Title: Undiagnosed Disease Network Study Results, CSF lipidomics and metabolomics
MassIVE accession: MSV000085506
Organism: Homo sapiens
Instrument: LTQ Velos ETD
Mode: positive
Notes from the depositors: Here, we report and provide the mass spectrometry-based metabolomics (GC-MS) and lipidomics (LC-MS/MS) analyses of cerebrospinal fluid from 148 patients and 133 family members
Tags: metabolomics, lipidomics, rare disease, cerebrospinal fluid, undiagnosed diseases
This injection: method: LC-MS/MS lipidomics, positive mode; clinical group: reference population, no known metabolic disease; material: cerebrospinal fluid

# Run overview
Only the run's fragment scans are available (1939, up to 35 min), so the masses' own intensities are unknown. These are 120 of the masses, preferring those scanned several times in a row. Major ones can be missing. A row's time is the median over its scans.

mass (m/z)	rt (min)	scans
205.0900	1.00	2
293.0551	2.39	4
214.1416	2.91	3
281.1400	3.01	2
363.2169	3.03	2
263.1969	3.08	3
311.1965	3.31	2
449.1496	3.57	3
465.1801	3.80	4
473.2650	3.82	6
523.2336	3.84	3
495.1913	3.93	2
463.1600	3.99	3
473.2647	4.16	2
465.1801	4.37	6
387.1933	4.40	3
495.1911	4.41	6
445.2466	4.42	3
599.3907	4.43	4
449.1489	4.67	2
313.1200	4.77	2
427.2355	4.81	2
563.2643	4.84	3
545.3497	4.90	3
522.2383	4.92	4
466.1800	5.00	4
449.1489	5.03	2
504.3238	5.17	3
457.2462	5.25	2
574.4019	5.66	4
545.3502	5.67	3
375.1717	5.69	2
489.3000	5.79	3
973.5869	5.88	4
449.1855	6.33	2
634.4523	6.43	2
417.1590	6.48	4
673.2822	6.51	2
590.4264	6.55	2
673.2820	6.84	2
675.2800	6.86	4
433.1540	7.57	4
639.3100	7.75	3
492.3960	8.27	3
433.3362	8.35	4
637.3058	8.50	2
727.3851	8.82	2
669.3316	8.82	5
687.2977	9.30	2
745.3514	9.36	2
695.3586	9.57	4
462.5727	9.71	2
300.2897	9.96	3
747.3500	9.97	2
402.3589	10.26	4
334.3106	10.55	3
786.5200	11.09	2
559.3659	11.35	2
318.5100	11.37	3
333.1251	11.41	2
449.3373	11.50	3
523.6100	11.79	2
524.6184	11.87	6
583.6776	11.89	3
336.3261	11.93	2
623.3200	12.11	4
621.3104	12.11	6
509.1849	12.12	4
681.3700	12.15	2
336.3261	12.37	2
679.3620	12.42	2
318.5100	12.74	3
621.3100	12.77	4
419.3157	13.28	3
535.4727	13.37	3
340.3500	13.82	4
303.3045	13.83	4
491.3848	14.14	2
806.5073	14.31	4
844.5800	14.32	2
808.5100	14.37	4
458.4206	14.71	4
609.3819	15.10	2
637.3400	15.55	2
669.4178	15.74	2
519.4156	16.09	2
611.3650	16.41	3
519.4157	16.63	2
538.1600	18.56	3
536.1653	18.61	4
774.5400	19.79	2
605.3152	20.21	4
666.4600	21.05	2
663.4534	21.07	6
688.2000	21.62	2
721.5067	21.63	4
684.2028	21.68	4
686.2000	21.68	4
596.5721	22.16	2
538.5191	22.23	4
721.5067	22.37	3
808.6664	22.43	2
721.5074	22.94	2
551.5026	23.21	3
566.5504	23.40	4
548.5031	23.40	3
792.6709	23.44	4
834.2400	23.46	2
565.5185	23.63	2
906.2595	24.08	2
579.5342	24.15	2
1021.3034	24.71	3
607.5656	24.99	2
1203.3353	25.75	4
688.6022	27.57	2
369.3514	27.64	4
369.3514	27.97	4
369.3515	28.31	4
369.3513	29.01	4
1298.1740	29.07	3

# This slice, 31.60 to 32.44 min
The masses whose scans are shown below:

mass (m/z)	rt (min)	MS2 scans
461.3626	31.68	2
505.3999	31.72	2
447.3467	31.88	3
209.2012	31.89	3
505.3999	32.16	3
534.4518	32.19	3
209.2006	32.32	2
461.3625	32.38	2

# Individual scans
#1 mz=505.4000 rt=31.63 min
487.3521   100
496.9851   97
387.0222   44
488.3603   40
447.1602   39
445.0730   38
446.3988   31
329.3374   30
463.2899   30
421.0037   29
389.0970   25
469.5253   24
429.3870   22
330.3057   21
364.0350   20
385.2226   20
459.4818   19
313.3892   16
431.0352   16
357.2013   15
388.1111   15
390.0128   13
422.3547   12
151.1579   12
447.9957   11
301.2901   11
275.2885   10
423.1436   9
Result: Ion formula probably C30H53N2O4+. This scan alone may not settle the call. Some main peaks are unassigned, so the spectrum may be mixed.

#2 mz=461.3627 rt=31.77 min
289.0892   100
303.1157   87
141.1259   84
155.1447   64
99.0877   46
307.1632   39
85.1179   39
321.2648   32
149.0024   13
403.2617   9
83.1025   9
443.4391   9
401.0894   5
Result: Ion formula probably C29H49O4+. This ion alone may not settle the call. Some main peaks are unassigned, so the spectrum may be mixed.

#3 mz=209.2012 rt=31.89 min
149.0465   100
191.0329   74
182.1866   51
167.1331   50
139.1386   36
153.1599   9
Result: Ion formula probably C13H25N2+. This scan alone may not settle the call. Some main peaks are unassigned, so the spectrum may be mixed.

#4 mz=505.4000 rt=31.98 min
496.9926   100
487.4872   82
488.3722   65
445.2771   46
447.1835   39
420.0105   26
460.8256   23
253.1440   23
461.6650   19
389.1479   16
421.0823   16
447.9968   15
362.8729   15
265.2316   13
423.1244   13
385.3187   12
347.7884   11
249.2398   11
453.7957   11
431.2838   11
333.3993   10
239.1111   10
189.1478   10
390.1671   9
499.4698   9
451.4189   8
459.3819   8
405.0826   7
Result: Ion formula probably C30H53N2O4+. Some main peaks are unassigned, so the spectrum may be mixed.

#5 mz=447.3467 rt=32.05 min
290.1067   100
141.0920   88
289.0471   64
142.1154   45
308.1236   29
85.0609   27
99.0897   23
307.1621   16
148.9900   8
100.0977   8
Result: Ion formula probably C28H47O4+. This scan alone may not settle the call. Some main peaks are unassigned, so the spectrum may be mixed.

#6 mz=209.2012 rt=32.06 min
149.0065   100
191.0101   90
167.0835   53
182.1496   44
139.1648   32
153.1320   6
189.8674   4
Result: Ion formula probably C13H25N2+. This scan alone may not settle the call. Some main peaks are unassigned, so the spectrum may be mixed.

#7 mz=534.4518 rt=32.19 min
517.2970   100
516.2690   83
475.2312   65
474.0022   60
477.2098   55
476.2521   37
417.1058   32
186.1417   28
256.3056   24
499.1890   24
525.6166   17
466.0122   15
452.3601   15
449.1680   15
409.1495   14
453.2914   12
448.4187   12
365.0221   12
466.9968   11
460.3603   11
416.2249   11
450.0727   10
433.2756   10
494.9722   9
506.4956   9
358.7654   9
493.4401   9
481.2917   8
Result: Ion formula probably C33H60NO4+. This scan alone may not settle the call. Some main peaks are unassigned, so the spectrum may be mixed.

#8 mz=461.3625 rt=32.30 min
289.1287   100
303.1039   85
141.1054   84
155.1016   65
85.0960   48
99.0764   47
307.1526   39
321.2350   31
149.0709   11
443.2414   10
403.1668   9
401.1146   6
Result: Ion formula probably C29H49O4+. This ion alone may not settle the call. Some main peaks are unassigned, so the spectrum may be mixed.

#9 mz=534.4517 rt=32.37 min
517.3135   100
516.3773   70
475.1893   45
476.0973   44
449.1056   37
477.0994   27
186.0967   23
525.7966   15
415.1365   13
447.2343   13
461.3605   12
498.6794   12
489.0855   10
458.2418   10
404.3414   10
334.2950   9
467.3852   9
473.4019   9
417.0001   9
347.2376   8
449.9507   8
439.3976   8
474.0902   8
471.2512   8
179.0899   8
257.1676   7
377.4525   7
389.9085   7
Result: Ion formula probably C33H60NO4+. This scan alone may not settle the call.

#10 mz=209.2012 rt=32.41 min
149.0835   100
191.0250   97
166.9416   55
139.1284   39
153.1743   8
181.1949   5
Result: Ion formula probably C13H25N2+. This scan alone may not settle the call. Some main peaks are unassigned, so the spectrum may be mixed.

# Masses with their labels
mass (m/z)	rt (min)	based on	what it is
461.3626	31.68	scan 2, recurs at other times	tentatively C29H49O4+ (the spectrum may be mixed) (perhaps background, or a peak's tail)
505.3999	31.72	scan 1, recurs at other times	tentatively C30H53N2O4+ (the spectrum may be mixed) (perhaps background, or a peak's tail)
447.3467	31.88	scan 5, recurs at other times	tentatively C28H47O4+ (the spectrum may be mixed) (perhaps background, or a peak's tail)
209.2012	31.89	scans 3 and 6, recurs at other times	tentatively C13H25N2+ (the spectrum may be mixed) (perhaps background, or a peak's tail)
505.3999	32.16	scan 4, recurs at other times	tentatively C30H53N2O4+ (the spectrum may be mixed) (perhaps background, or a peak's tail)
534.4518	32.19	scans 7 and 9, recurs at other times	tentatively C33H60NO4+ (the spectrum may be mixed) (perhaps background, or a peak's tail)
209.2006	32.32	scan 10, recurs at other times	tentatively C13H25N2+ (the spectrum may be mixed) (perhaps background, or a peak's tail)
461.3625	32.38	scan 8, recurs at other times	tentatively C29H49O4+ (the spectrum may be mixed) (perhaps background, or a peak's tail)